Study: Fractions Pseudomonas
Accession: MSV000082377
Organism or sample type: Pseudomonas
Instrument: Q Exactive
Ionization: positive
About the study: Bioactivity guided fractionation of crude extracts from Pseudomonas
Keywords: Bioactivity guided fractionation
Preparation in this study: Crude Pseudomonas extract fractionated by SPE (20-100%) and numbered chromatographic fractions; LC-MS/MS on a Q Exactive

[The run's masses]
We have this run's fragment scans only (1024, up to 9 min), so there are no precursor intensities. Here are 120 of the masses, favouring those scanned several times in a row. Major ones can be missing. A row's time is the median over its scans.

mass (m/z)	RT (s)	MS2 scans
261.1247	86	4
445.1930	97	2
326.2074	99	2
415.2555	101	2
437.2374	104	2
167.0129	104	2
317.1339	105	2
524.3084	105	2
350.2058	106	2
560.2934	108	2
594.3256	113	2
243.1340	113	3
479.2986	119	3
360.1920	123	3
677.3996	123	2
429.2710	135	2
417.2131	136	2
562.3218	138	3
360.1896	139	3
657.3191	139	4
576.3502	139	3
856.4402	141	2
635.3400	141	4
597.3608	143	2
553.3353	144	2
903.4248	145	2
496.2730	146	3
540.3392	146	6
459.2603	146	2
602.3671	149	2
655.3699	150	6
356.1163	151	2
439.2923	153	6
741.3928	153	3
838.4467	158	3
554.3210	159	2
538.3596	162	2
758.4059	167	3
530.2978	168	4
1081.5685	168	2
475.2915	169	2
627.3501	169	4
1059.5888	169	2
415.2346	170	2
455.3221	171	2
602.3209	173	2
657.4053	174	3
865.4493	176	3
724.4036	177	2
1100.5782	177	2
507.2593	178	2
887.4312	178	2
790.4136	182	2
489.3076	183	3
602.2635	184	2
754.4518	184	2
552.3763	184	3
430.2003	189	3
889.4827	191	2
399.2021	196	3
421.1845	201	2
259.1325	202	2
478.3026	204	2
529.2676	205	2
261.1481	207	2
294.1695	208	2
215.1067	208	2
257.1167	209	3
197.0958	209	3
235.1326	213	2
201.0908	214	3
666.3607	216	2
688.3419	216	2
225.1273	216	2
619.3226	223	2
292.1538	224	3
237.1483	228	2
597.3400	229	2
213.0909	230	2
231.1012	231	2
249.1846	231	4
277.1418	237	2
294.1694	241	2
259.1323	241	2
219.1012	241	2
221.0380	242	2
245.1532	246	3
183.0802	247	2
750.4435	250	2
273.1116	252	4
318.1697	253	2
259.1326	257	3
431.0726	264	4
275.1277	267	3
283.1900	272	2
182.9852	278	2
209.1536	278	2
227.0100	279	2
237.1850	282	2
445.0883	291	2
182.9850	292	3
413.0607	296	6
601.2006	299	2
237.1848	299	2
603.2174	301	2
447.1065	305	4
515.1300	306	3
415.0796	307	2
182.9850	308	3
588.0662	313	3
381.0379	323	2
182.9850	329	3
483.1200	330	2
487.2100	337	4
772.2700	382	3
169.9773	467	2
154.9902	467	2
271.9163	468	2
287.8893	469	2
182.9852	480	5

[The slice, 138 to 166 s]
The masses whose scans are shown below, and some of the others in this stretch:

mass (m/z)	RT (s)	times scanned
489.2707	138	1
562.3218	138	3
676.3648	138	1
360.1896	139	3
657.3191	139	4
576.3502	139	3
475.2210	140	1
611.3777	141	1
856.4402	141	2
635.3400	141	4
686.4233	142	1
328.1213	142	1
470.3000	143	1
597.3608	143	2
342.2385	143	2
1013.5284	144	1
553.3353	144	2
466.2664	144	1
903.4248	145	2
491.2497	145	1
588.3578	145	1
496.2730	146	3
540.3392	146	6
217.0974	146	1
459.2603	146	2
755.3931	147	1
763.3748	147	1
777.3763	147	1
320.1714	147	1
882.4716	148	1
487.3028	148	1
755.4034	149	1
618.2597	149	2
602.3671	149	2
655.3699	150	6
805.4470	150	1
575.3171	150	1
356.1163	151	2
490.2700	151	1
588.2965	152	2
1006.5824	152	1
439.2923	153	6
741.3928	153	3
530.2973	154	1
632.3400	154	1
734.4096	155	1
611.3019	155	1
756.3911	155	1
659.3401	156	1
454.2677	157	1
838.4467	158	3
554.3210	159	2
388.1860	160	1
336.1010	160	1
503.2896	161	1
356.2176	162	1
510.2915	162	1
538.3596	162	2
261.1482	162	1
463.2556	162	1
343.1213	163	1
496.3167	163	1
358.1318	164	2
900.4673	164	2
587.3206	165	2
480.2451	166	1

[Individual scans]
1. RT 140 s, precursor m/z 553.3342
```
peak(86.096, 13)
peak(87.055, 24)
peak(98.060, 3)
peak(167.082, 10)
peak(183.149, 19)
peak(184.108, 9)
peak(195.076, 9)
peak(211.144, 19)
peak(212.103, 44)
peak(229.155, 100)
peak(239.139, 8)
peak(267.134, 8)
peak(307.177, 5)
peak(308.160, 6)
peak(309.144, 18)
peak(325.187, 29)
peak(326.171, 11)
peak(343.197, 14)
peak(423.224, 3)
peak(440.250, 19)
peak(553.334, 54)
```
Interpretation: C26H45N6O7+; most likely C26H44N6O7 as [M+H]+. No structure assigned.
Assigned peaks:
553.334: C26H45N6O7+ precursor
440.250: C20H34N5O6+
343.197: C15H27N4O5+
326.171: C15H24N3O5+
325.187: C15H25N4O4+
309.144: C15H21N2O5+
308.160: C15H22N3O4+
307.177: C15H23N4O3+
239.139: C12H19N2O3+
229.155: C11H21N2O3+
212.103: C9H14N3O3+
211.144: C11H19N2O2+
195.076: C9H11N2O3+
184.108: C8H14N3O2+
183.149: C10H19N2O+
167.082: C8H11N2O2+
87.055: C3H7N2O+
86.096: C5H12N+

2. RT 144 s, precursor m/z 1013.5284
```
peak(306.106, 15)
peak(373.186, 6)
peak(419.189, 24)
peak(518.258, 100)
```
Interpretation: Ion formula probably C46H74N10NaO14+.

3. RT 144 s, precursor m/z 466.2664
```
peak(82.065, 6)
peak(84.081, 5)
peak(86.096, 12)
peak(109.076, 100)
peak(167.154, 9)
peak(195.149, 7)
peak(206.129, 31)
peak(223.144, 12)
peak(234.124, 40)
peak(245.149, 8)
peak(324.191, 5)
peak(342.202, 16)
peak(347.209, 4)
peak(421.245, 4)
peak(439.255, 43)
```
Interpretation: Mass differences fit HCN to 439.255. Fragments with one fitting formula: 167.154 C10H19N2+, 109.076 C6H9N2+, 86.096 C5H12N+, 84.081 C5H10N+, 82.065 C5H8N+. Formula candidates: C22H36N5O6+, score 0.17. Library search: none.

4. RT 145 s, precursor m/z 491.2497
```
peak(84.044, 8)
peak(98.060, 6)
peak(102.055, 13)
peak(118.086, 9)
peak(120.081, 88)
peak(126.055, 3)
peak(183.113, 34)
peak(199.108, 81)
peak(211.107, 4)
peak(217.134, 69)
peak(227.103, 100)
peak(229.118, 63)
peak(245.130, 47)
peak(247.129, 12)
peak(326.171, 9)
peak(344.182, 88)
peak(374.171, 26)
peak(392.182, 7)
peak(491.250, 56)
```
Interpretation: C24H35N4O7+; most likely C24H34N4O7 as [M+H]+. No structure assigned.
Assigned peaks:
491.250: C24H35N4O7+ precursor
392.182: C19H26N3O6+ (loss of C5H9NO)
374.171: C19H24N3O5+
344.182: C15H26N3O6+
326.171: C15H24N3O5+
247.129: C10H19N2O5+
229.118: C10H17N2O4+
227.103: C10H15N2O4+
217.134: C13H17N2O+
211.107: C10H15N2O3+
199.108: C9H15N2O3+
183.113: C9H15N2O2+
120.081: C8H10N+
118.086: C5H12NO2+
102.055: C4H8NO2+
98.060: C5H8NO+
84.044: C4H6NO+
Chance of each structure for C24H34N4O7 [M+H]+:
0.23 CC(C)C(NC(=O)C(CCC(=O)O)NC(=O)C1CCCN1C(=O)C(N)Cc1ccccc1)C(=O)O (in silico)
0.77 none of these

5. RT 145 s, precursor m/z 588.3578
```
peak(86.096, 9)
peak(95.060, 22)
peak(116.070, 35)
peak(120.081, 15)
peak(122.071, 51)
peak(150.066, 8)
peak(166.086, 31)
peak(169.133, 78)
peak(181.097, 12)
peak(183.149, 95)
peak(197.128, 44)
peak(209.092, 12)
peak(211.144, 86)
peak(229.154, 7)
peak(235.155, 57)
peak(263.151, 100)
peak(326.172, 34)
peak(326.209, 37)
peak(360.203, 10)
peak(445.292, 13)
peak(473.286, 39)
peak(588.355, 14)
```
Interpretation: Fragments with one fitting formula: 122.071 C6H8N3+, 120.081 C8H10N+, 116.070 C5H10NO2+, 95.060 C5H7N2+, 86.096 C5H12N+. Commonly read as 120.081 (phenylalanine immonium), though other structures fit. No formula scored well. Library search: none.

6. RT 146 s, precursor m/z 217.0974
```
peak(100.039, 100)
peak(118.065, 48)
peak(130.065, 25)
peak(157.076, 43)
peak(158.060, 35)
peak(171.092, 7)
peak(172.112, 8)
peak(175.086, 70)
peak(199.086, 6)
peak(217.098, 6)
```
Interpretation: [M+H]+ of C12H12N2O2, probably N-Acetyl-beta-oxotryptamine, CC(=O)NCC(=O)c1c[nH]c2ccccc12.
Assigned peaks:
217.098: C12H13N2O2+ precursor
199.086: C12H11N2O+ (loss of H2O)
175.086: C10H11N2O+ (loss of C2H2O)
171.092: C11H11N2+ (loss of CH2O2)
158.060: C10H8NO+ (piece *CC(=O)c1c[nH]c2ccccc12)
157.076: C10H9N2+ (loss of C2H4O2)
130.065: C9H8N+ indolylmethyl (quinolinium)
118.065: C8H8N+ (piece *c1c[nH]c2ccccc12)
100.039: C4H6NO2+ (piece *C(=O)CNC(C)=O)
Chance of each structure for C12H12N2O2 [M+H]+:
0.71 N-Acetyl-beta-oxotryptamine, CC(=O)NCC(=O)c1c[nH]c2ccccc12
0.04 N-[(1S)-1-(1H-indol-3-yl)-2-oxoethyl]acetamide, CC(=O)NC(C=O)c1c[nH]c2ccccc12
0.25 none of these

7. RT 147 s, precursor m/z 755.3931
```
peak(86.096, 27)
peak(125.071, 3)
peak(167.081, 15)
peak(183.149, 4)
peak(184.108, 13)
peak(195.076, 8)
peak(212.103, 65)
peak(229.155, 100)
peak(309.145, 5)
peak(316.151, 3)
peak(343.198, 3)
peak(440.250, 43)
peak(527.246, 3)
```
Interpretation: C33H55N8O12+; most likely C33H54N8O12 as [M+H]+. No structure assigned.
Assigned peaks:
229.155: C11H21N2O3+
212.103: C9H14N3O3+
195.076: C9H11N2O3+
184.108: C8H14N3O2+
183.149: C10H19N2O+
167.081: C8H11N2O2+
86.096: C5H12N+

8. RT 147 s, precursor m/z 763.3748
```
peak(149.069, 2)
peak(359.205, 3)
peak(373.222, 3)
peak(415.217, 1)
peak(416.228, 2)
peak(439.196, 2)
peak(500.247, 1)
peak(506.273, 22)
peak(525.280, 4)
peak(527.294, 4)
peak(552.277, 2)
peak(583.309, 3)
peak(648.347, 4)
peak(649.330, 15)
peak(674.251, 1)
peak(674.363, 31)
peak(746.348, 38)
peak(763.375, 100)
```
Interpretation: C36H52N8NaO9+; most likely C36H52N8O9 as [M+Na]+. No structure assigned.
Assigned peaks:
763.375: C36H52N8NaO9+ precursor
746.348: C36H49N7NaO9+ (loss of NH3)
149.069: C6H10N2NaO+

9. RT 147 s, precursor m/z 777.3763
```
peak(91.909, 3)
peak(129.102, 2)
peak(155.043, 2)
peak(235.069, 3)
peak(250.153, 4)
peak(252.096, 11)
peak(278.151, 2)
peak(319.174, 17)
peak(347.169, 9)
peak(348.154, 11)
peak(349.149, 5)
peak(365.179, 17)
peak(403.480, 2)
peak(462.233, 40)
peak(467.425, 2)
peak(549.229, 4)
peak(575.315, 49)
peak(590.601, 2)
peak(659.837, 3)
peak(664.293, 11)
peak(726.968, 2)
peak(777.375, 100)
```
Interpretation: Elutes with scan 7, and together they fit one molecule, C33H54N8O12, as [M+H]+ there and [M+Na]+ here. So this ion is probably C33H54N8NaO12+.
Assigned peaks:
777.375: C33H54N8NaO12+ precursor
129.102: C6H13N2O+

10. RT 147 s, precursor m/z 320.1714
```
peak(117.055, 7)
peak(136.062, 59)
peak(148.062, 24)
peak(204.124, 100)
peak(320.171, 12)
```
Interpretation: C15H22N5O3+; most likely C15H21N5O3 as [M+H]+. No structure assigned.
Assigned peaks:
320.171: C15H22N5O3+ precursor
204.124: C10H14N5+
148.062: C6H6N5+
136.062: C5H6N5+
117.055: C5H9O3+

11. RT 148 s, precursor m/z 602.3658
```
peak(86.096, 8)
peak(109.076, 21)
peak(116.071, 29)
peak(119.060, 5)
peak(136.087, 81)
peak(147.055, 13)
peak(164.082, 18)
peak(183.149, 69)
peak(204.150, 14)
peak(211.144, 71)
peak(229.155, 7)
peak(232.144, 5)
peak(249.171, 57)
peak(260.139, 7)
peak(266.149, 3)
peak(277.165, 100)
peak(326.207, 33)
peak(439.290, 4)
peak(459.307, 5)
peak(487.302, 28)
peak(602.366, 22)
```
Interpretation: Fragments with one fitting formula: 136.087 C7H10N3+, 119.060 C7H7N2+, 116.071 C5H10NO2+, 109.076 C6H9N2+, 86.096 C5H12N+. Formula candidates: C29H52N3O10+, score 0.09. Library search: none.

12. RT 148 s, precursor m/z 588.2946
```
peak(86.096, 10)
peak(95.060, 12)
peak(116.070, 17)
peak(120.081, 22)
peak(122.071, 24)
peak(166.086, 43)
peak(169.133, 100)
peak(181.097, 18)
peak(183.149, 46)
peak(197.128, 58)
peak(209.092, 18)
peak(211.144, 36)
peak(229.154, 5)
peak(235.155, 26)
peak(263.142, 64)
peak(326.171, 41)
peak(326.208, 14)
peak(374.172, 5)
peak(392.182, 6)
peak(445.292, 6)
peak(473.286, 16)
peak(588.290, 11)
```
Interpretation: Fragments with one fitting formula: 122.071 C6H8N3+, 120.081 C8H10N+, 116.070 C5H10NO2+, 95.060 C5H7N2+, 86.096 C5H12N+. Commonly read as 120.081 (phenylalanine immonium), though other structures fit. No formula scored well. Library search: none.

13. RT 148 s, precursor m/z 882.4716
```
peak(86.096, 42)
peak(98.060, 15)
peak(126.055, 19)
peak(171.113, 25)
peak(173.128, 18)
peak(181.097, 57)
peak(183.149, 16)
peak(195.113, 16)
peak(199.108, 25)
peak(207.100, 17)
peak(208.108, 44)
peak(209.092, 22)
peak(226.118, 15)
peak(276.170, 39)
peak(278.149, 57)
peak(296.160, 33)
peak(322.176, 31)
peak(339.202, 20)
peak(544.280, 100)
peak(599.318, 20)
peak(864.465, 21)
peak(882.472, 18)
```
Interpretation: Fragments with one fitting formula: 173.128 C8H17N2O2+, 171.113 C8H15N2O2+, 126.055 C6H8NO2+, 98.060 C5H8NO+, 86.096 C5H12N+. Commonly read as 86.096 (leucine or isoleucine immonium), though other structures fit. No formula scored well. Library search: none.

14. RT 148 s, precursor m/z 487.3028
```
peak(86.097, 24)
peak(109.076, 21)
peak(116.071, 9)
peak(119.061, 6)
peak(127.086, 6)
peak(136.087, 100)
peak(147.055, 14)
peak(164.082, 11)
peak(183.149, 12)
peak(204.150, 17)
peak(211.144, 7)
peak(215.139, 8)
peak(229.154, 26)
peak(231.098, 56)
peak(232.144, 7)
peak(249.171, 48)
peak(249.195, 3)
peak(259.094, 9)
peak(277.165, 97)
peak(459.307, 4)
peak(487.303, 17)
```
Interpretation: Fragments with one fitting formula: 136.087 C7H10N3+, 119.061 C7H7N2+, 116.071 C5H10NO2+, 109.076 C6H9N2+, 86.097 C5H12N+. Commonly read as 86.097 (leucine or isoleucine immonium), though other structures fit. Formula candidates: C25H39N6O4+, score 0.09. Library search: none.

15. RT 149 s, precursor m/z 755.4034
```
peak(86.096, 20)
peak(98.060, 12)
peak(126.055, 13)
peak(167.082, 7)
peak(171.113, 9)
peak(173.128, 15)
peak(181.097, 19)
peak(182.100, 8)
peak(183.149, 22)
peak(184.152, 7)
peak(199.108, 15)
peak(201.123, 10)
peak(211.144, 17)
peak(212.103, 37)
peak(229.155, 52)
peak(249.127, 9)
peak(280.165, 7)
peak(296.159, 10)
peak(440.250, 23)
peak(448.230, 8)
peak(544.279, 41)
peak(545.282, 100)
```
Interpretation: Fragments with one fitting formula: 173.128 C8H17N2O2+, 126.055 C6H8NO2+, 98.060 C5H8NO+, 86.096 C5H12N+. Commonly read as 86.096 (leucine or isoleucine immonium), though other structures fit. No formula scored well. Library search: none.

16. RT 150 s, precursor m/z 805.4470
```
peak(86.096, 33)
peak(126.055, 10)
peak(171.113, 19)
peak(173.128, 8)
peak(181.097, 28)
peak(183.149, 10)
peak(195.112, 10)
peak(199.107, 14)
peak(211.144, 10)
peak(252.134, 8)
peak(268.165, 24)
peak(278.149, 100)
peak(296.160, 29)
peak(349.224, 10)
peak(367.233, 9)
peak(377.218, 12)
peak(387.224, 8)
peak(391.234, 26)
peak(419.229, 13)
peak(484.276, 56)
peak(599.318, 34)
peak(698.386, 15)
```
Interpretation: Fragments with one fitting formula: 86.096 C5H12N+. Commonly read as 86.096 (leucine or isoleucine immonium), though other structures fit. No formula scored well. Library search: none.

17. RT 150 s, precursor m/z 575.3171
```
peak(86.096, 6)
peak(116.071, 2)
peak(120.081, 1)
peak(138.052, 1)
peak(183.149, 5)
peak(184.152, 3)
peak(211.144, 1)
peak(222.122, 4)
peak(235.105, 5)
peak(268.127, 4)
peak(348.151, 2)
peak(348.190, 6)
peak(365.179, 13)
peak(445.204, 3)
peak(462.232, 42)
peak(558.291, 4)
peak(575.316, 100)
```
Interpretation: [M+Na]+ of C26H44N6O7; a weak lead is CCC(C)C(NC(=O)C(N)CC(N)=O)C(=O)N1CCCC1C(=O)N1CCCC1C(=O)NC(CC(C)C)C(=O)O or something close to it. Class: Polypeptides.
Assigned peaks:
575.316: C26H44N6NaO7+ precursor
558.291: C26H41N5NaO7+ (loss of NH3)
445.204: C20H30N4NaO6+
268.127: C10H19N3NaO4+
235.105: C10H16N2NaO3+
222.122: C9H17N3NaO2+
184.152: C6H19N5Na+
183.149: C10H19N2O+
116.071: C5H10NO2+
86.096: C5H12N+
Chance of each structure for C26H44N6O7 [M+Na]+:
0.43 CCC(C)C(NC(=O)C(N)CC(N)=O)C(=O)N1CCCC1C(=O)N1CCCC1C(=O)NC(CC(C)C)C(=O)O
0.03 CCC(C)C(NC(=O)C1CCCN1C(=O)C1CCCN1C(=O)C(NC(=O)C(N)CC(N)=O)C(C)CC)C(=O)O (in silico)
0.54 none of these

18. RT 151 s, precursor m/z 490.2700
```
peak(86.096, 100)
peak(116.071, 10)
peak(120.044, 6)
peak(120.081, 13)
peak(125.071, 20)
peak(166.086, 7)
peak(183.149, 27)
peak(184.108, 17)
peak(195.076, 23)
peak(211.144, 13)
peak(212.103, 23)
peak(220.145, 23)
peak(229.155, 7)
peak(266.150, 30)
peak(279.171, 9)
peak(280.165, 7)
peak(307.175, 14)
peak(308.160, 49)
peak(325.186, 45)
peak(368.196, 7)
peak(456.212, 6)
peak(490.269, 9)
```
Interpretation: Fragments with one fitting formula: 120.081 C8H10N+, 116.071 C5H10NO2+, 86.096 C5H12N+. Commonly read as 86.096 (leucine or isoleucine immonium), though other structures fit. No formula scored well. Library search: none.

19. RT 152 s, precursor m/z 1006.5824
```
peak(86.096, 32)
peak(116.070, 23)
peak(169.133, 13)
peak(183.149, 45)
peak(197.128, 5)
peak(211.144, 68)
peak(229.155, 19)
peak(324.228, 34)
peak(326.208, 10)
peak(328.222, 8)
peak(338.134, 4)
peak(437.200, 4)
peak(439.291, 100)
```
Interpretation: Fragments with one fitting formula: 116.070 C5H10NO2+, 86.096 C5H12N+. Commonly read as 86.096 (leucine or isoleucine immonium), though other structures fit. No formula scored well. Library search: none.

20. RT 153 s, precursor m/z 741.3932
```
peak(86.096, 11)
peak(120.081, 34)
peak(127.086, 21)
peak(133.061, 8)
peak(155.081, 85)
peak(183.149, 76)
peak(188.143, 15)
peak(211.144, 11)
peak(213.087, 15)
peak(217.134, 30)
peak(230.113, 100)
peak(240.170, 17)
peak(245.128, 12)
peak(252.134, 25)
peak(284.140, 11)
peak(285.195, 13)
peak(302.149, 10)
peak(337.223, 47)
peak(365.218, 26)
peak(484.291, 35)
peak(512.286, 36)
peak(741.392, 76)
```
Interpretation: C36H53N8O9+; most likely C36H52N8O9 as [M+H]+. No structure assigned.
Assigned peaks:
741.392: C36H53N8O9+ precursor
302.149: C16H20N3O3+
285.195: C18H25N2O+
284.140: C16H18N3O2+
252.134: C12H18N3O3+
245.128: C14H17N2O2+
240.170: C12H22N3O2+
230.113: C9H16N3O4+
217.134: C13H17N2O+
213.087: C9H13N2O4+
211.144: C11H19N2O2+
188.143: C13H18N+
183.149: C10H19N2O+
155.081: C7H11N2O2+
133.061: C4H9N2O3+
127.086: C6H11N2O+
120.081: C8H10N+
86.096: C5H12N+
Chance of each structure for C36H52N8O9 [M+H]+:
0.47 CCC(C)C(NC(=O)C1CCCN1C(=O)CNC(=O)C1CCCN1C(=O)C(N)Cc1ccccc1)C(=O)N1CCCC1C(=O)NC(CC(N)=O)C(=O)O
0.53 none of these

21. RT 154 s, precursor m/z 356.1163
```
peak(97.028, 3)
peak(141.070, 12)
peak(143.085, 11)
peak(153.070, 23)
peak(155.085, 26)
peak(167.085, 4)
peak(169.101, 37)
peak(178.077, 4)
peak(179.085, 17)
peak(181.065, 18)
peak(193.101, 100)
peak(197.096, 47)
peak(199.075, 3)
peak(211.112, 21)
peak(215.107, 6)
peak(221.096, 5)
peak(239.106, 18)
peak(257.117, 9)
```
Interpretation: Fragments with one fitting formula: 169.101 C13H13+, 155.085 C12H11+, 143.085 C11H11+, 141.070 C11H9+. Formula candidates: C19H19ClN3O2+, score 0.34; C18H19N3O3P+, score 0.29. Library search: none.

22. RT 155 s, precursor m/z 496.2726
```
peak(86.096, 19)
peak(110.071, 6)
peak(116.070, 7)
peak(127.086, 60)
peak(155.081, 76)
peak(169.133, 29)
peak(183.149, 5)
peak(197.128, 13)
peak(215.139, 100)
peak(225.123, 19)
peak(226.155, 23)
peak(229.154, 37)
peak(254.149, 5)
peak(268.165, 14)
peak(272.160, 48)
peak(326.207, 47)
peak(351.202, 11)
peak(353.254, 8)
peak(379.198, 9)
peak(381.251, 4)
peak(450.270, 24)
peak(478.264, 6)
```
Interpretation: Fragments with one fitting formula: 116.070 C5H10NO2+, 110.071 C5H8N3+, 86.096 C5H12N+. Commonly read as 86.096 (leucine or isoleucine immonium), though other structures fit. No formula scored well. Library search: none.

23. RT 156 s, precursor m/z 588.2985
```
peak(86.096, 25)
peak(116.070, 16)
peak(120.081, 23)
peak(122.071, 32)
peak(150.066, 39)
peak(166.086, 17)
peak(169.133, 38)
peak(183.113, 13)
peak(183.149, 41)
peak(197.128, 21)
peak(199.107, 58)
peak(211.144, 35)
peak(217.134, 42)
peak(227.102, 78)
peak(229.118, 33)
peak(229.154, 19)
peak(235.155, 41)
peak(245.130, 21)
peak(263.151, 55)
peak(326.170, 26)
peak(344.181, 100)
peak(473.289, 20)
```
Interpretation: C29H42N5O8+; most likely C29H41N5O8 as [M+H]+. No structure assigned.
Assigned peaks:
344.181: C15H26N3O6+
326.170: C15H24N3O5+
235.155: C12H19N4O+
229.154: C11H21N2O3+
229.118: C10H17N2O4+
227.102: C10H15N2O4+
217.134: C13H17N2O+
211.144: C11H19N2O2+
199.107: C9H15N2O3+
197.128: C10H17N2O2+
183.149: C10H19N2O+
183.113: C9H15N2O2+
169.133: C9H17N2O+
166.086: C9H12NO2+
150.066: C7H8N3O+
122.071: C6H8N3+
120.081: C8H10N+
116.070: C5H10NO2+
86.096: C5H12N+
Chance of each structure for C29H41N5O8 [M+H]+:
0.22 CC(C)C(NC(=O)C(CCC(=O)O)NC(=O)C1CCCN1C(=O)C(Cc1ccccc1)NC(=O)C1CCCN1)C(=O)O (in silico)
0.78 none of these

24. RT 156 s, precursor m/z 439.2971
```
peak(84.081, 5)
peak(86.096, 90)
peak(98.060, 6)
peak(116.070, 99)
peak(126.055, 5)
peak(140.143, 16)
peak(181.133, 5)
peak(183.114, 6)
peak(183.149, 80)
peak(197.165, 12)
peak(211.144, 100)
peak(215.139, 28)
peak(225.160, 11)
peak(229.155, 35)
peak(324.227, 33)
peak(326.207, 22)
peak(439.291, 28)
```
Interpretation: Fragments with one fitting formula: 140.143 C9H18N+, 126.055 C6H8NO2+, 116.070 C5H10NO2+, 98.060 C5H8NO+, 86.096 C5H12N+. Commonly read as 86.096 (leucine or isoleucine immonium), though other structures fit. No formula scored well. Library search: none.

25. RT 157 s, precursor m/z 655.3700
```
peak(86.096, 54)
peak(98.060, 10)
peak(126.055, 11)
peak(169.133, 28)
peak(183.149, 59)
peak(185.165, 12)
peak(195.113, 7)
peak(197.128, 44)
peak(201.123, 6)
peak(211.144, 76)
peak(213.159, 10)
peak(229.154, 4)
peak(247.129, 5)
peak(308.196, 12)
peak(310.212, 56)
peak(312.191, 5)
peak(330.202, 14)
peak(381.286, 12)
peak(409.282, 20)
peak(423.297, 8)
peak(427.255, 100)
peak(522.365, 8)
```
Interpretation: C30H51N6O10+; most likely C30H50N6O10 as [M+H]+. No structure assigned. This scan alone may not settle the call.
Assigned peaks:
522.365: C27H48N5O5+
409.282: C21H37N4O4+
330.202: C15H28N3O5+
312.191: C15H26N3O4+
310.212: C16H28N3O3+
308.196: C16H26N3O3+
229.154: C11H21N2O3+
213.159: C11H21N2O2+
211.144: C11H19N2O2+
201.123: C9H17N2O3+
197.128: C10H17N2O2+
195.113: C10H15N2O2+
185.165: C10H21N2O+
183.149: C10H19N2O+
169.133: C9H17N2O+
126.055: C6H8NO2+
98.060: C5H8NO+
86.096: C5H12N+

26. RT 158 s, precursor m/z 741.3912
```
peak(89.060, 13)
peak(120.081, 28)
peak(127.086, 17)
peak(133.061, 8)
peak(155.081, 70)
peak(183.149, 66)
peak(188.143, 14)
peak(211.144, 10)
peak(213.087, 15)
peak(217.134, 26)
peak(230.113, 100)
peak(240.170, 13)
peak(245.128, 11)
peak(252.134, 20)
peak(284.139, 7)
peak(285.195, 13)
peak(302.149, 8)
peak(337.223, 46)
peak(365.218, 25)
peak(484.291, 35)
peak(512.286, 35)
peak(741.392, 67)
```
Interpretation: C36H53N8O9+; most likely C36H52N8O9 as [M+H]+. No structure assigned.
Assigned peaks:
741.392: C36H53N8O9+ precursor
302.149: C16H20N3O3+
285.195: C18H25N2O+
284.139: C16H18N3O2+
252.134: C12H18N3O3+
245.128: C14H17N2O2+
240.170: C12H22N3O2+
230.113: C9H16N3O4+
217.134: C13H17N2O+
213.087: C9H13N2O4+
211.144: C11H19N2O2+
188.143: C13H18N+
183.149: C10H19N2O+
155.081: C7H11N2O2+
133.061: C4H9N2O3+
127.086: C6H11N2O+
120.081: C8H10N+
Chance of each structure for C36H52N8O9 [M+H]+:
0.47 CCC(C)C(NC(=O)C1CCCN1C(=O)CNC(=O)C1CCCN1C(=O)C(N)Cc1ccccc1)C(=O)N1CCCC1C(=O)NC(CC(N)=O)C(=O)O
0.53 none of these

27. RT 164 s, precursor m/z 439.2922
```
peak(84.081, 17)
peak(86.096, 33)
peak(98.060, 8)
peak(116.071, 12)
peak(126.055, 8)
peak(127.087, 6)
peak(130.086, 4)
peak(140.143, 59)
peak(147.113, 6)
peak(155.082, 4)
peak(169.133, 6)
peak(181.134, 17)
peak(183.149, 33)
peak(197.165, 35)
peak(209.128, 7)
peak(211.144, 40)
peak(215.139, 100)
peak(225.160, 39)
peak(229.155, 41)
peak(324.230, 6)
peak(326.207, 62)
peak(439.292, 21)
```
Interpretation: C22H39N4O5+; most likely C22H38N4O5 as [M+H]+. No structure assigned. This scan alone may not settle the call.
Assigned peaks:
439.292: C22H39N4O5+ precursor
326.207: C16H28N3O4+
229.155: C11H21N2O3+
225.160: C12H21N2O2+
215.139: C10H19N2O3+
211.144: C11H19N2O2+
209.128: C11H17N2O2+
197.165: C11H21N2O+
183.149: C10H19N2O+
181.134: C10H17N2O+
169.133: C9H17N2O+
155.082: C7H11N2O2+
147.113: C6H15N2O2+
140.143: C9H18N+
127.087: C6H11N2O+
126.055: C6H8NO2+
116.071: C5H10NO2+
98.060: C5H8NO+
86.096: C5H12N+
84.081: C5H10N+

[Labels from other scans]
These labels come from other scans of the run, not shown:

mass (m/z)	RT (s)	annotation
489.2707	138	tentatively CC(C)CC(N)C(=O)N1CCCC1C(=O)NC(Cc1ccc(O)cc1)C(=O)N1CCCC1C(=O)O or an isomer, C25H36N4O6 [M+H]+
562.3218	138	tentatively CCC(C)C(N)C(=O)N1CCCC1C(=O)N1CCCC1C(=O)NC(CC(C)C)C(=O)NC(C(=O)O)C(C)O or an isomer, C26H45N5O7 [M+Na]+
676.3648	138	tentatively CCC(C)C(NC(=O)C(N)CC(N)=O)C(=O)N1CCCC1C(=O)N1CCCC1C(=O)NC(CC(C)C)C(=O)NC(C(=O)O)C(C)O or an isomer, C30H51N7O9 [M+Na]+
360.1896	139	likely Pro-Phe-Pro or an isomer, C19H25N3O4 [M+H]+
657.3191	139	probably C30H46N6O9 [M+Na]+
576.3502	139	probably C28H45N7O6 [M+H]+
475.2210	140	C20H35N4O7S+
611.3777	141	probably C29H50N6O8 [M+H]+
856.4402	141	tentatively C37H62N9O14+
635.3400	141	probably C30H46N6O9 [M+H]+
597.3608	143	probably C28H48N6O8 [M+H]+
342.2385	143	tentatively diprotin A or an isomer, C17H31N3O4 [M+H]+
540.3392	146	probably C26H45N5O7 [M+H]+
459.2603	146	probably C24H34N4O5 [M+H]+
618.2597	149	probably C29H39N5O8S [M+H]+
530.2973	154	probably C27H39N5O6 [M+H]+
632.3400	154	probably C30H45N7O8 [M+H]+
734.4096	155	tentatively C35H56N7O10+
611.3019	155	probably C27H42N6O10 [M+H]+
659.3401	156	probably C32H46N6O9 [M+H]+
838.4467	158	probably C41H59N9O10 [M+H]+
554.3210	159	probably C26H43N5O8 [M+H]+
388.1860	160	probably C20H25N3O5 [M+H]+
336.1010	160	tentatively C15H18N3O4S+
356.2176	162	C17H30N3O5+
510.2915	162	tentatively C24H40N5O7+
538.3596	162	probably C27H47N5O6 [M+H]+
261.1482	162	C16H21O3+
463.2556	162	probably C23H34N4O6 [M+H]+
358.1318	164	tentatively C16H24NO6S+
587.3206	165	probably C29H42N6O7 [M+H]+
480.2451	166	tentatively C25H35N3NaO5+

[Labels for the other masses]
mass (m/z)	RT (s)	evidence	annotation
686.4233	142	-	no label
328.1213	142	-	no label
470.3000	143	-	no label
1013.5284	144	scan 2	tentatively C46H74N10NaO14+
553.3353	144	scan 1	probably C26H44N6O7 [M+H]+
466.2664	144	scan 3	no label
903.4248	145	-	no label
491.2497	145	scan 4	probably C24H34N4O7 [M+H]+
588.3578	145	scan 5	no label
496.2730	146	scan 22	no label
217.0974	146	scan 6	likely N-Acetyl-beta-oxotryptamine, C12H12N2O2 [M+H]+
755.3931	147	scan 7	probably C33H54N8O12 [M+H]+
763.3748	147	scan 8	probably C36H52N8O9 [M+Na]+
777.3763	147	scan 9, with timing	probably [M+Na]+ of the molecule that gives 755.3931 (C33H54N8O12)
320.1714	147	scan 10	probably C15H21N5O3 [M+H]+
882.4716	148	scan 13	no label
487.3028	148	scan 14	no label
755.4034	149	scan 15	no label
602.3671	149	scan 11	no label
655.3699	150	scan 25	probably C30H50N6O10 [M+H]+
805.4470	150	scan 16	no label
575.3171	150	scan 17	tentatively CCC(C)C(NC(=O)C(N)CC(N)=O)C(=O)N1CCCC1C(=O)N1CCCC1C(=O)NC(CC(C)C)C(=O)O or an isomer, C26H44N6O7 [M+Na]+
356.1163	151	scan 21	no label
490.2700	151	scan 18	no label
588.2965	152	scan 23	probably C29H41N5O8 [M+H]+
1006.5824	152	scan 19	no label
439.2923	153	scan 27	probably C22H38N4O5 [M+H]+
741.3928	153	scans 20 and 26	probably C36H52N8O9 [M+H]+
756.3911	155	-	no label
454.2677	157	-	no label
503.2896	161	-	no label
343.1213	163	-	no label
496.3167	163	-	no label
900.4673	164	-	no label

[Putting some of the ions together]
- At 147 s, 2 masses probably come from one molecule, C33H54N8O12: 755.3931 [M+H]+ and 777.3763 [M+Na]+.